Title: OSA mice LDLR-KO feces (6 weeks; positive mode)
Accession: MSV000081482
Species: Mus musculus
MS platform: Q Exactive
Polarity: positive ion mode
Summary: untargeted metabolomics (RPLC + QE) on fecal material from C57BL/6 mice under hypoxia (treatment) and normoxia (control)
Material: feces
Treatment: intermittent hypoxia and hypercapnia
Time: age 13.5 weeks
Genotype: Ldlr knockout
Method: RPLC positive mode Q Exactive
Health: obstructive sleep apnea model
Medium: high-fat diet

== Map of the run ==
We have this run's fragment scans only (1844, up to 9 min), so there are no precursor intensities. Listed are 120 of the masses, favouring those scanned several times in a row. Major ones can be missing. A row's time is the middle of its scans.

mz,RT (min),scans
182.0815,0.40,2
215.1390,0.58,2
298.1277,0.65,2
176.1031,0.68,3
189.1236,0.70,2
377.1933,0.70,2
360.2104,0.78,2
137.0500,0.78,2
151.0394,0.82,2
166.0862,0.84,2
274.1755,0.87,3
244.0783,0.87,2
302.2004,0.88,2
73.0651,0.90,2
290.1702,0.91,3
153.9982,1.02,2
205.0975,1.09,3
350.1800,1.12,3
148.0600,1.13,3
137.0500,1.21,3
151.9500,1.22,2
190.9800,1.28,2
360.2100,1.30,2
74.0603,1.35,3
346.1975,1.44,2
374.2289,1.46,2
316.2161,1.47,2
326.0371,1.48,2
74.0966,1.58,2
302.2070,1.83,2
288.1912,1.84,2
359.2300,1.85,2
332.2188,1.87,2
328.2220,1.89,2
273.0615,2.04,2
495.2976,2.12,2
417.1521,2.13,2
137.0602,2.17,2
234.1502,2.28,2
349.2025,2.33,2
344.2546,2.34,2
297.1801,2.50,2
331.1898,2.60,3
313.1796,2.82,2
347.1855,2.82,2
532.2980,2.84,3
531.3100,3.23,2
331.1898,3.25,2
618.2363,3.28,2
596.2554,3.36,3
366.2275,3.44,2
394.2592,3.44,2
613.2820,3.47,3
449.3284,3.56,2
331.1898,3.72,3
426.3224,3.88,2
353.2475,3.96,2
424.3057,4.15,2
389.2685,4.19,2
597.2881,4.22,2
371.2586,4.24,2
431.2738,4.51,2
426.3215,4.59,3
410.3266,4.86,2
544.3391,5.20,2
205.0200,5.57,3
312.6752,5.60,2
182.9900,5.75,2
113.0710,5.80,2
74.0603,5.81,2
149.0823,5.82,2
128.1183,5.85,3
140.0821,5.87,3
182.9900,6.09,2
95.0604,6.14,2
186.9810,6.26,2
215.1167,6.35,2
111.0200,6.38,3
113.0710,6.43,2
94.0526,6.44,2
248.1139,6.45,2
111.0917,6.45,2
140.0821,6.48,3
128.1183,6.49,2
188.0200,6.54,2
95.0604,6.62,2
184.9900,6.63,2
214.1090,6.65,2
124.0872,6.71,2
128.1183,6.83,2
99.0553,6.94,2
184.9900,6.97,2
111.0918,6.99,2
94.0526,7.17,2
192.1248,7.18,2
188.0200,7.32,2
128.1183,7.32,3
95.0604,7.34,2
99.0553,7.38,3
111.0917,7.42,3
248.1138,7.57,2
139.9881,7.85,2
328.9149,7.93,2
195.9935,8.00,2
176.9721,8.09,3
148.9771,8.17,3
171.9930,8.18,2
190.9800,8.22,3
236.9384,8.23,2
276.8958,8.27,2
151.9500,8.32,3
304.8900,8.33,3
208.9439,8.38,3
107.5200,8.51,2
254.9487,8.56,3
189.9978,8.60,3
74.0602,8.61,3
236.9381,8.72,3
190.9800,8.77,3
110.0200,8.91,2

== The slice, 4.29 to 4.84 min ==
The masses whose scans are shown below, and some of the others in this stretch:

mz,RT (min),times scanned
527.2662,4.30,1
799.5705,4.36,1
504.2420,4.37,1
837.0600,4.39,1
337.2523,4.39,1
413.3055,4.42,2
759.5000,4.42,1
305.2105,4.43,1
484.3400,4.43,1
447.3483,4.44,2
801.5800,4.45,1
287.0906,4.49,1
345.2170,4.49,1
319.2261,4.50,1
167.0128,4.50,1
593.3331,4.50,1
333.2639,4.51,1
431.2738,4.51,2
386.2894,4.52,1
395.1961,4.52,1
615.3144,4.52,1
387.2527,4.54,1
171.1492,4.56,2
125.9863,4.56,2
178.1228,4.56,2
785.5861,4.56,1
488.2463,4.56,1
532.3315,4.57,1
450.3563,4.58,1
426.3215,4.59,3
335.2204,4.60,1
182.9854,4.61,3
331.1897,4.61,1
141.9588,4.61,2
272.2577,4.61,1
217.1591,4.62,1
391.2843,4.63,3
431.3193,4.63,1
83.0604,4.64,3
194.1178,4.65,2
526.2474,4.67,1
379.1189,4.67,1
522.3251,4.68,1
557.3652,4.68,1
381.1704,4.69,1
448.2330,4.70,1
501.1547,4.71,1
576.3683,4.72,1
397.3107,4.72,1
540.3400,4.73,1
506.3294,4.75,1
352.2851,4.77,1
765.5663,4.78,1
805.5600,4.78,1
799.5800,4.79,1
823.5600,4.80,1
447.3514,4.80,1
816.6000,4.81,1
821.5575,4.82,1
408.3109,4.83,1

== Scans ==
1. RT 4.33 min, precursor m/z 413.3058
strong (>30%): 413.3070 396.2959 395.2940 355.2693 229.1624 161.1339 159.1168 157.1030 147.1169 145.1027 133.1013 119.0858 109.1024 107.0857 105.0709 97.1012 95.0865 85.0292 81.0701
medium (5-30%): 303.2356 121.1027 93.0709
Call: Ion formula C27H41O3+; adduct and structure open.

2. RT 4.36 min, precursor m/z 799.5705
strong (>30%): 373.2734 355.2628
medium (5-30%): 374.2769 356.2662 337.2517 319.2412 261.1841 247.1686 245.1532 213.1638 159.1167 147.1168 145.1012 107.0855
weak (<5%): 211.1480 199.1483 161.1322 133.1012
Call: Ion formula C48H79O9+; adduct and structure open. This ion alone may not settle the call. Estimated probability 0.98.
Fragment ions: m/z 107.0855 C8H11+ | m/z 133.1012 C10H13+ | m/z 145.1012 C11H13+ | m/z 147.1168 C11H15+ | m/z 159.1167 C12H15+ | m/z 161.1322 C12H17+ | m/z 199.1483 C15H19+ | m/z 211.1480 C16H19+ | m/z 213.1638 C16H21+ | m/z 245.1532 C16H21O2+ | m/z 247.1686 C16H23O2+ | m/z 261.1841 C17H25O2+ | m/z 319.2412 C24H31+ | m/z 337.2517 C24H33O+ | m/z 355.2628 C24H35O2+ | m/z 373.2734 C24H37O3+

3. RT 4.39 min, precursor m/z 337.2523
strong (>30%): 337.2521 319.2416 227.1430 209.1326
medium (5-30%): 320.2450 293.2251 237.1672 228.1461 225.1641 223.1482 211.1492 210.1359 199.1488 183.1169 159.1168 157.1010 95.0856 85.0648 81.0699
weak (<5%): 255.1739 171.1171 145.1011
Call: Best ion formula, uncertain: C24H33O+. Estimated probability 0.84.
Fragment ions: m/z 81.0699 C6H9+ | m/z 85.0648 C5H9O+ | m/z 95.0856 C7H11+ | m/z 145.1011 C11H13+ | m/z 157.1010 C12H13+ | m/z 159.1168 C12H15+ | m/z 171.1171 C13H15+ | m/z 183.1169 C14H15+ | m/z 199.1488 C15H19+ | m/z 209.1326 C16H17+ | m/z 211.1492 C16H19+ | m/z 223.1482 C17H19+ | m/z 225.1641 C17H21+ | m/z 227.1430 C16H19O+ | m/z 255.1739 C18H23O+ (C6H10 lost) | m/z 293.2251 C22H29+ (C2H4O lost) | m/z 319.2416 C24H31+ (H2O lost) | m/z 337.2521 C24H33O+ (precursor)

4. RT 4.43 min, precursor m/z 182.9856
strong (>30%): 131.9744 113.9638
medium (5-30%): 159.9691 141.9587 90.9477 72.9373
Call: Likely inorganic or metal-containing ion. Estimated probability 0.80.

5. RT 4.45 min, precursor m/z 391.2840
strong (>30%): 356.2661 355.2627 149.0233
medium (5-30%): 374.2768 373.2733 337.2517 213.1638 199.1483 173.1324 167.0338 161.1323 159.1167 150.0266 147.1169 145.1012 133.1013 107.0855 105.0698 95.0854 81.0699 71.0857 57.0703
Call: Ion C24H39O4+, likely [M+H-H2O]+ of C24H40O5; structure open. Estimated probability 0.81. Class: Steroids and steroid derivatives.
Ranked candidates: 3alpha,12beta-Dihydroxy-5beta-chol-9(11)-en-24-oic Acid, CC(CCC(=O)O)C1CCC2C3CCC4CC(O)CCC4(C)C3=CC(O)C12C as [M+H]+ 14% | 3beta-Hydroxy-11-oxo-5beta-cholan-24-oic Acid, CC(CCC(=O)O)C1CCC2C3CCC4CC(O)CCC4(C)C3C(=O)CC12C as [M+H]+ 4% | CC(CCC(=O)O)C1CCC2C3C(O)CC4CC(O)CCC4(C)C3C(O)CC12C as [M+H-H2O]+ 4% | cholic acid, CC(CCC(=O)O)C1CCC2C3C(O)CC4CC(O)CCC4(C)C3CC(O)C12C as [M+H-H2O]+ 3% | not listed 75%
Fragment ions: m/z 57.0703 C4H9+ | m/z 71.0857 C5H11+ | m/z 81.0699 C6H9+ | m/z 95.0854 C7H11+ | m/z 105.0698 C8H9+ | m/z 107.0855 C8H11+ | m/z 133.1013 C10H13+ | m/z 145.1012 C11H13+ | m/z 147.1169 C11H15+ | m/z 149.0233 C8H5O3+ | m/z 159.1167 C12H15+ | m/z 161.1323 C12H17+ | m/z 167.0338 C8H7O4+ | m/z 173.1324 C13H17+ | m/z 199.1483 C15H19+ | m/z 213.1638 C16H21+ | m/z 337.2517 C24H33O+ (3 H2O lost) | m/z 355.2627 C24H35O2+ (2 H2O lost) | m/z 373.2733 C24H37O3+ (H2O lost)

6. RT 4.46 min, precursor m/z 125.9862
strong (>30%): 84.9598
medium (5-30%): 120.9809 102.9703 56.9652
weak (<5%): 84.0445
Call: Likely calcium adduct ion: CaC3H4NO2+. Estimated probability 0.65.

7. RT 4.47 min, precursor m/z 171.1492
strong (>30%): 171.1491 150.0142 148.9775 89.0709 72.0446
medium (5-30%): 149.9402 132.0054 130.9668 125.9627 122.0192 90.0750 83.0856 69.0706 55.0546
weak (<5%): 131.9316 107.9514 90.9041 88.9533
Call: [M+H]+ of C9H18N2O; best candidate, uncertain: 3-Cyclohexyl-1,1-dimethylurea, CN(C)C(=O)NC1CCCCC1. Estimated probability 0.62.
Ranked candidates for C9H18N2O [M+H]+: 3-Cyclohexyl-1,1-dimethylurea, CN(C)C(=O)NC1CCCCC1 62% | not listed 38%
Fragment ions: m/z 55.0546 C4H7+ | m/z 69.0706 C5H9+ | m/z 72.0446 C3H6NO+ (C6H13N lost) | m/z 83.0856 C6H11+ (C3H8N2O lost) | m/z 89.0709 C3H9N2O+ (C6H10 lost) | m/z 171.1491 C9H19N2O+ (precursor)

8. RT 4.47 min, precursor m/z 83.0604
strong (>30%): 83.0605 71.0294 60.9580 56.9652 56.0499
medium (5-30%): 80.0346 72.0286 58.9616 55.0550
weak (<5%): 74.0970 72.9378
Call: Ion formula C4H7N2+; adduct and structure open. A better scan would help confirm this. Some main peaks are unassigned, so the spectrum may be mixed.

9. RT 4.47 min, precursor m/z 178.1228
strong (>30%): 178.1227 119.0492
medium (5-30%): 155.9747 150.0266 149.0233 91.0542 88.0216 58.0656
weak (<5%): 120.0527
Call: Ion C11H16NO+, likely [M]+ of C11H16NO; structure open. A better scan would help confirm this. Estimated probability 0.84.
Ranked candidates for C11H16NO [M]+: (2-formylphenyl)methyl-trimethylazanium, C[N+](C)(C)Cc1ccccc1C=O 29% | (3-formylphenyl)methyl-trimethylazanium, C[N+](C)(C)Cc1cccc(C=O)c1 23% | trimethyl(phenacyl)azanium, C[N+](C)(C)CC(=O)c1ccccc1 8% | not listed 40%
Fragment ions: m/z 58.0656 C3H8N+ | m/z 91.0542 C7H7+ (C4H9NO lost) | m/z 119.0492 C8H7O+ (C3H9N lost) | m/z 178.1227 C11H16NO+ (precursor)

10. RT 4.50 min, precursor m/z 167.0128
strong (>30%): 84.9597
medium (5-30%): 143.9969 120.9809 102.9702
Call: Likely inorganic or metal-containing ion. Estimated probability 0.80.

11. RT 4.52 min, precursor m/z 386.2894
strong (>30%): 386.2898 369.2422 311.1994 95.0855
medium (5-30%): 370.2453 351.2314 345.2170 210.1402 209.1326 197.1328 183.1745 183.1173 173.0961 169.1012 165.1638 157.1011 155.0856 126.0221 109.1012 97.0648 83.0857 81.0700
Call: Best ion formula, uncertain: C21H40NO5+. A better scan would help confirm this.

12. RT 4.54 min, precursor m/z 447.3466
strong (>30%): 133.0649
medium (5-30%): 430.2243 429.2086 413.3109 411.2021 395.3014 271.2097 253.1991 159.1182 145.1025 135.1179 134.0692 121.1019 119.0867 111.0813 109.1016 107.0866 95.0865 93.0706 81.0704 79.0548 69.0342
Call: Ion formula C28H47O4+; adduct and structure open. Estimated probability 0.91.
Fragment ions: m/z 69.0342 C4H5O+ | m/z 79.0548 C6H7+ | m/z 81.0704 C6H9+ | m/z 93.0706 C7H9+ | m/z 95.0865 C7H11+ | m/z 107.0866 C8H11+ | m/z 109.1016 C8H13+ | m/z 111.0813 C7H11O+ | m/z 121.1019 C9H13+ | m/z 133.0649 C9H9O+

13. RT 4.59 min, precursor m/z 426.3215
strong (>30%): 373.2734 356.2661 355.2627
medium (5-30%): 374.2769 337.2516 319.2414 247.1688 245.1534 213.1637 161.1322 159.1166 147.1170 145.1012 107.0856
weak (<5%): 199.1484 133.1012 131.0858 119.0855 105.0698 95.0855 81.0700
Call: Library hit: cholic acid; C24H40O5; [M+NH4]+; CC(CCC(=O)O)C1CCC2C3C(O)CC4CC(O)CCC4(C)C3CC(O)C12C. No standard was run, so an isomer is possible. Compound class: Lipids and lipid-like molecules > Steroids and steroid derivatives.
Fragment ions: m/z 81.0700 C6H9+ | m/z 95.0855 C7H11+ | m/z 105.0698 C8H9+ | m/z 107.0856 C8H11+ | m/z 119.0855 C9H11+ | m/z 131.0858 C10H11+ | m/z 133.1012 C10H13+ | m/z 145.1012 C11H13+ | m/z 147.1170 C11H15+ | m/z 159.1166 C12H15+ | m/z 161.1322 C12H17+ | m/z 199.1484 C15H19+ | m/z 213.1637 C16H21+ | m/z 337.2516 C24H33O+ | m/z 355.2627 C24H35O2+ | m/z 373.2734 C24H37O3+ (2 H2O + NH3 lost)

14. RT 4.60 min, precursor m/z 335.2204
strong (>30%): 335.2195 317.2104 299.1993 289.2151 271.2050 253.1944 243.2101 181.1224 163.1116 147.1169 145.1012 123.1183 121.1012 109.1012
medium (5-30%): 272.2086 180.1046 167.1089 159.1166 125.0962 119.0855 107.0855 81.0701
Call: Ion C20H31O4+, likely [M+H]+ of C20H30O4; structure open. Estimated probability 0.96.
Ranked candidates for C20H30O4 [M+H]+: C=CC1(C)CC(O)C2(CCC3C(C)(C(=O)O)CCCC3(C)C2=O)C1 14% | CC1(C(=O)O)CCCC2(C)C3CCC4CC3(CCC12)CC4C(=O)O 6% | CC(C)C1=CC23CCC4C(C)(C(=O)O)CCCC4(C)C2CC1OO3 5% | CC1C(=O)C23CCC4C(C)(C(=O)O)CCCC4(C)C2(O)CCC1C3 4% | Agathic acid, C=C1CCC2C(C)(C(=O)O)CCCC2(C)C1CCC(C)=CC(=O)O 3% | not listed 68%
Fragment ions: m/z 81.0701 C6H9+ | m/z 107.0855 C8H11+ | m/z 109.1012 C8H13+ | m/z 119.0855 C9H11+ | m/z 121.1012 C9H13+ | m/z 125.0962 C8H13O+ | m/z 145.1012 C11H13+ | m/z 147.1169 C11H15+ | m/z 159.1166 C12H15+ | m/z 163.1116 C11H15O+ | m/z 181.1224 C11H17O2+ | m/z 243.2101 C18H27+ (C2H4O4 lost) | m/z 253.1944 C19H25+ | m/z 271.2050 C19H27O+ (CH2O2 + H2O lost) | m/z 289.2151 C19H29O2+ (CH2O2 lost) | m/z 299.1993 C20H27O2+ (2 H2O lost) | m/z 317.2104 C20H29O3+ (H2O lost) | m/z 335.2195 C20H31O4+ (precursor)

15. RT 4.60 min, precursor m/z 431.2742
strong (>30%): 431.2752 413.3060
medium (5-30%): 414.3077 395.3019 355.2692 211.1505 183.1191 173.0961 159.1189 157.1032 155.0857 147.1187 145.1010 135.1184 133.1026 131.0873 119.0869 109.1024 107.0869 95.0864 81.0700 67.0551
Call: Best ion formula, uncertain: C24H40NaO5+. A better scan would help confirm this.

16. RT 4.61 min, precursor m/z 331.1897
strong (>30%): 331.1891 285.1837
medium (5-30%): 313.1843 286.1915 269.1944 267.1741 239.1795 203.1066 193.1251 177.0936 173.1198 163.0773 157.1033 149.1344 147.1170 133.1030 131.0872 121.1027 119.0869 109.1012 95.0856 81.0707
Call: Ion formula C20H27O4+; adduct and structure open. Estimated probability 1.00.
Fragment ions: m/z 81.0707 C6H9+ | m/z 95.0856 C7H11+ | m/z 109.1012 C8H13+ | m/z 147.1170 C11H15+ | m/z 203.1066 C13H15O2+ | m/z 239.1795 C18H23+ (C2H4O4 lost) | m/z 267.1741 C19H23O+ (CH2O2 + H2O lost) | m/z 285.1837 C19H25O2+ (CH2O2 lost) | m/z 286.1915 C19H26O2+• | m/z 331.1891 C20H27O4+ (precursor)

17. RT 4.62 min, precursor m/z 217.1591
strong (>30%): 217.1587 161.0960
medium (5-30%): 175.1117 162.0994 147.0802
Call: Ion formula C15H21O+; adduct and structure open. Estimated probability 1.00.
Fragment ions: m/z 147.0802 C10H11O+ (C5H10 lost) | m/z 161.0960 C11H13O+ (C4H8 lost) | m/z 175.1117 C12H15O+ (C3H6 lost) | m/z 217.1587 C15H21O+ (precursor)

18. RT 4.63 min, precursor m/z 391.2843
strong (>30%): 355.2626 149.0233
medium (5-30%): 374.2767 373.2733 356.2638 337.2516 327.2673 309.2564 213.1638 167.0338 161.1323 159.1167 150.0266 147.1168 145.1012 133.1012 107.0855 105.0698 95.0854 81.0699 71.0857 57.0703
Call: Ion formula C24H39O4+; adduct and structure open. Estimated probability 1.00. Class: Steroids and steroid derivatives.
Fragment ions: m/z 57.0703 C4H9+ | m/z 71.0857 C5H11+ | m/z 81.0699 C6H9+ | m/z 95.0854 C7H11+ | m/z 105.0698 C8H9+ | m/z 107.0855 C8H11+ | m/z 133.1012 C10H13+ | m/z 145.1012 C11H13+ | m/z 147.1168 C11H15+ | m/z 149.0233 C8H5O3+ | m/z 159.1167 C12H15+ | m/z 161.1323 C12H17+ | m/z 167.0338 C8H7O4+ | m/z 213.1638 C16H21+ | m/z 309.2564 C23H33+ | m/z 327.2673 C23H35O+ (CH2O2 + H2O lost) | m/z 337.2516 C24H33O+ (3 H2O lost) | m/z 355.2626 C24H35O2+ (2 H2O lost) | m/z 373.2733 C24H37O3+ (H2O lost)

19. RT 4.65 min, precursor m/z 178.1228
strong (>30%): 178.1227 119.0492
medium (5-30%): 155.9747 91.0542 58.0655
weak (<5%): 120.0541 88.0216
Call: Ion formula C11H16NO+; adduct and structure open. Estimated probability 1.00. Class: Benzene and substituted derivatives.
Ranked candidates for C11H16NO [M]+: (3-formylphenyl)methyl-trimethylazanium, C[N+](C)(C)Cc1cccc(C=O)c1 24% | (2-formylphenyl)methyl-trimethylazanium, C[N+](C)(C)Cc1ccccc1C=O 24% | trimethyl(phenacyl)azanium, C[N+](C)(C)CC(=O)c1ccccc1 16% | (4-formylphenyl)methyl-trimethylazanium, C[N+](C)(C)Cc1ccc(C=O)cc1 4% | not listed 32%
Fragment ions: m/z 58.0655 C3H8N+ | m/z 91.0542 C7H7+ (C4H9NO lost) | m/z 119.0492 C8H7O+ (C3H9N lost) | m/z 178.1227 C11H16NO+ (precursor)

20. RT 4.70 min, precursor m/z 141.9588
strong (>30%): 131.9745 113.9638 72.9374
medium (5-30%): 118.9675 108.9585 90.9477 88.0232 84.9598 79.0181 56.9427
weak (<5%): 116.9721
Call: Likely inorganic or metal-containing ion. Estimated probability 0.80.

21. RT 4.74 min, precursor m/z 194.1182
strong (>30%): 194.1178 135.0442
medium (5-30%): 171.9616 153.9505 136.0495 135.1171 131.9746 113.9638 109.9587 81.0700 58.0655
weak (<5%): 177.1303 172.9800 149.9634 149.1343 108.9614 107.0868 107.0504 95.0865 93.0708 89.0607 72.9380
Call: Ion formula C11H16NO2+; adduct and structure open. Estimated probability 0.92.
Ranked candidates for C11H16NO2 [M]+: (4-carboxyphenyl)methyl-trimethylazanium, C[N+](C)(C)Cc1ccc(C(=O)O)cc1 22% | (3-carboxyphenyl)methyl-trimethylazanium, C[N+](C)(C)Cc1cccc(C(=O)O)c1 6% | not listed 72%
Fragment ions: m/z 58.0655 C3H8N+ | m/z 81.0700 C6H9+ | m/z 93.0708 C7H9+ | m/z 95.0865 C7H11+ (C4H5NO2 lost) | m/z 135.0442 C8H7O2+ (C3H9N lost) | m/z 135.1171 C10H15+ (CHNO2 lost) | m/z 194.1178 C11H16NO2+ (precursor)

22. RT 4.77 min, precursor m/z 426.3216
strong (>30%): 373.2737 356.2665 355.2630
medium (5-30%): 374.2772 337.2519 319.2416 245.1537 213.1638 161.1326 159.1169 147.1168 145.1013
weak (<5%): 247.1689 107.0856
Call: Neutral formula C24H40O5 ([M+NH4]+); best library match cholic acid, SMILES OC(=O)CCC(C)C1CCC2C3C(O)CC4CC(O)CCC4(C)C3CC(O)C12C. (Steroids and steroid derivatives).
Fragment ions: m/z 107.0856 C8H11+ | m/z 145.1013 C11H13+ | m/z 147.1168 C11H15+ | m/z 159.1169 C12H15+ | m/z 161.1326 C12H17+ | m/z 213.1638 C16H21+ | m/z 337.2519 C24H33O+ | m/z 355.2630 C24H35O2+ | m/z 373.2737 C24H37O3+ (2 H2O + NH3 lost)

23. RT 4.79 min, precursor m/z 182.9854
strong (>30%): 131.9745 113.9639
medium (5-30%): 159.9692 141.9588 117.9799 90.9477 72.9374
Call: Likely inorganic or metal-containing ion. Estimated probability 0.80.

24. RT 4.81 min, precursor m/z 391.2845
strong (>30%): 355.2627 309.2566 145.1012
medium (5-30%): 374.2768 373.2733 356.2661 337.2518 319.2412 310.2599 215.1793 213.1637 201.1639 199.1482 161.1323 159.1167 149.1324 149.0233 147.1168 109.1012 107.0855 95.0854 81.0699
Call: Neutral formula C24H38O4 ([M+H]+); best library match 12-Ketolithocholic acid, SMILES CC(CCC(=O)O)C1CCC2C3CCC4CC(O)CCC4(C)C3CC(=O)C12C. Belongs to Lipids and lipid-like molecules > Steroids and steroid derivatives.
Fragment ions: m/z 81.0699 C6H9+ | m/z 95.0854 C7H11+ | m/z 107.0855 C8H11+ | m/z 109.1012 C8H13+ | m/z 145.1012 C11H13+ | m/z 147.1168 C11H15+ | m/z 149.1324 C11H17+ | m/z 159.1167 C12H15+ | m/z 161.1323 C12H17+ | m/z 199.1482 C15H19+ | m/z 201.1639 C15H21+ | m/z 213.1637 C16H21+ | m/z 215.1793 C16H23+ | m/z 309.2566 C23H33+ | m/z 319.2412 C24H31+ | m/z 337.2518 C24H33O+ (3 H2O lost) | m/z 355.2627 C24H35O2+ (2 H2O lost) | m/z 373.2733 C24H37O3+ (H2O lost)

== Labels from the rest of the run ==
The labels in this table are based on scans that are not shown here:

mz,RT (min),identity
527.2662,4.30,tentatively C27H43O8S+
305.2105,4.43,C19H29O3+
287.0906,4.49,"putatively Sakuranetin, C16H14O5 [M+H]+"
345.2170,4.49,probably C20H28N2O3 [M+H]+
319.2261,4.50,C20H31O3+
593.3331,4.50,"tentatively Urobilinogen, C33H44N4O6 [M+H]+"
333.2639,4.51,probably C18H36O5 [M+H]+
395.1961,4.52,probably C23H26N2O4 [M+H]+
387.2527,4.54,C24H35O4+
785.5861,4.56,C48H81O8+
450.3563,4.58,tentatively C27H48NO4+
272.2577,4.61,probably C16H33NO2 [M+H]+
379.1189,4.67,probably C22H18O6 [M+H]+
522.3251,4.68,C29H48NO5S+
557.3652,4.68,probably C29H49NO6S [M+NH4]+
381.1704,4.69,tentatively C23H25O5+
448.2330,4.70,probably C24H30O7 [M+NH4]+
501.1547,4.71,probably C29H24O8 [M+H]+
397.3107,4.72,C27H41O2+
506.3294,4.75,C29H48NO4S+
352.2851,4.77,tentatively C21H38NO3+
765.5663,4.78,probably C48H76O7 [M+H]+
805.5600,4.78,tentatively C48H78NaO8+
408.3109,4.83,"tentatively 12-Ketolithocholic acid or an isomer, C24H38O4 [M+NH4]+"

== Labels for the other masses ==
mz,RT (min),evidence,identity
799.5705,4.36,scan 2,probably C48H79O9+
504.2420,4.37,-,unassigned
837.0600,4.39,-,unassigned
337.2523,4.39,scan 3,tentatively C24H33O+
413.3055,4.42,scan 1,probably C27H41O3+
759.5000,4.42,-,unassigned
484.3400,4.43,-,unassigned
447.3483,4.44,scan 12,C28H47O4+
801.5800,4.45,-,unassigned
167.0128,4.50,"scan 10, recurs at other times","probably an inorganic or metal-containing ion (perhaps background, or a peak's tail)"
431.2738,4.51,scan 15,tentatively C24H40NaO5+
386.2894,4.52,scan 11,tentatively C21H40NO5+
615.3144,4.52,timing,probably [M+Na]+ of the molecule that gives 593.3331 (tentatively Urobilinogen)
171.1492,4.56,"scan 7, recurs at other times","tentatively 3-Cyclohexyl-1,1-dimethylurea, C9H18N2O [M+H]+ (perhaps background, or a peak's tail)"
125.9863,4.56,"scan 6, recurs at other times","probably a calcium adduct ion (perhaps background, or a peak's tail)"
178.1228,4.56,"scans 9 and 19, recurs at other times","probably C11H16NO [M]+ (perhaps background, or a peak's tail)"
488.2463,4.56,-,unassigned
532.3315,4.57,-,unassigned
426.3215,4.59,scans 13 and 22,"putatively cholic acid, C24H40O5 [M+NH4]+"
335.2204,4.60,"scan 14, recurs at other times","probably C20H30O4 [M+H]+ (perhaps background, or a peak's tail)"
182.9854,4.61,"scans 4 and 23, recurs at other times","probably an inorganic or metal-containing ion (perhaps background, or a peak's tail)"
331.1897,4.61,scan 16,C20H27O4+
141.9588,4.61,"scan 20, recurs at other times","probably an inorganic or metal-containing ion (perhaps background, or a peak's tail)"
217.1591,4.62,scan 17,C15H21O+
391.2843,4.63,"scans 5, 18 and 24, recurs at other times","putatively 12-Ketolithocholic acid, C24H38O4 [M+H]+ (perhaps background, or a peak's tail)"
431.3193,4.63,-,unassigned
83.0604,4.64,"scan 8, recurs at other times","probably C4H7N2+ (the spectrum may be mixed) (perhaps background, or a peak's tail)"
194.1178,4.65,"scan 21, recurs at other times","C11H16NO2+ (perhaps background, or a peak's tail)"
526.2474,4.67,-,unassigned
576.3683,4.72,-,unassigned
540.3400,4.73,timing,probably [M+H]+ of the molecule that gives 557.3652 (C29H49NO6S)
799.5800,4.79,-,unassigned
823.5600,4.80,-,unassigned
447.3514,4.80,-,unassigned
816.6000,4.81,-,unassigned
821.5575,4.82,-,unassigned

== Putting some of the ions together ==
- At 4.50 min, 2 masses probably come from one molecule, tentatively Urobilinogen (C33H44N4O6): 593.3331 [M+H]+ and 615.3144 [M+Na]+.
- At 4.68 min, 2 masses probably come from one molecule, C29H49NO6S: 557.3652 [M+NH4]+ and 540.3400 [M+H]+.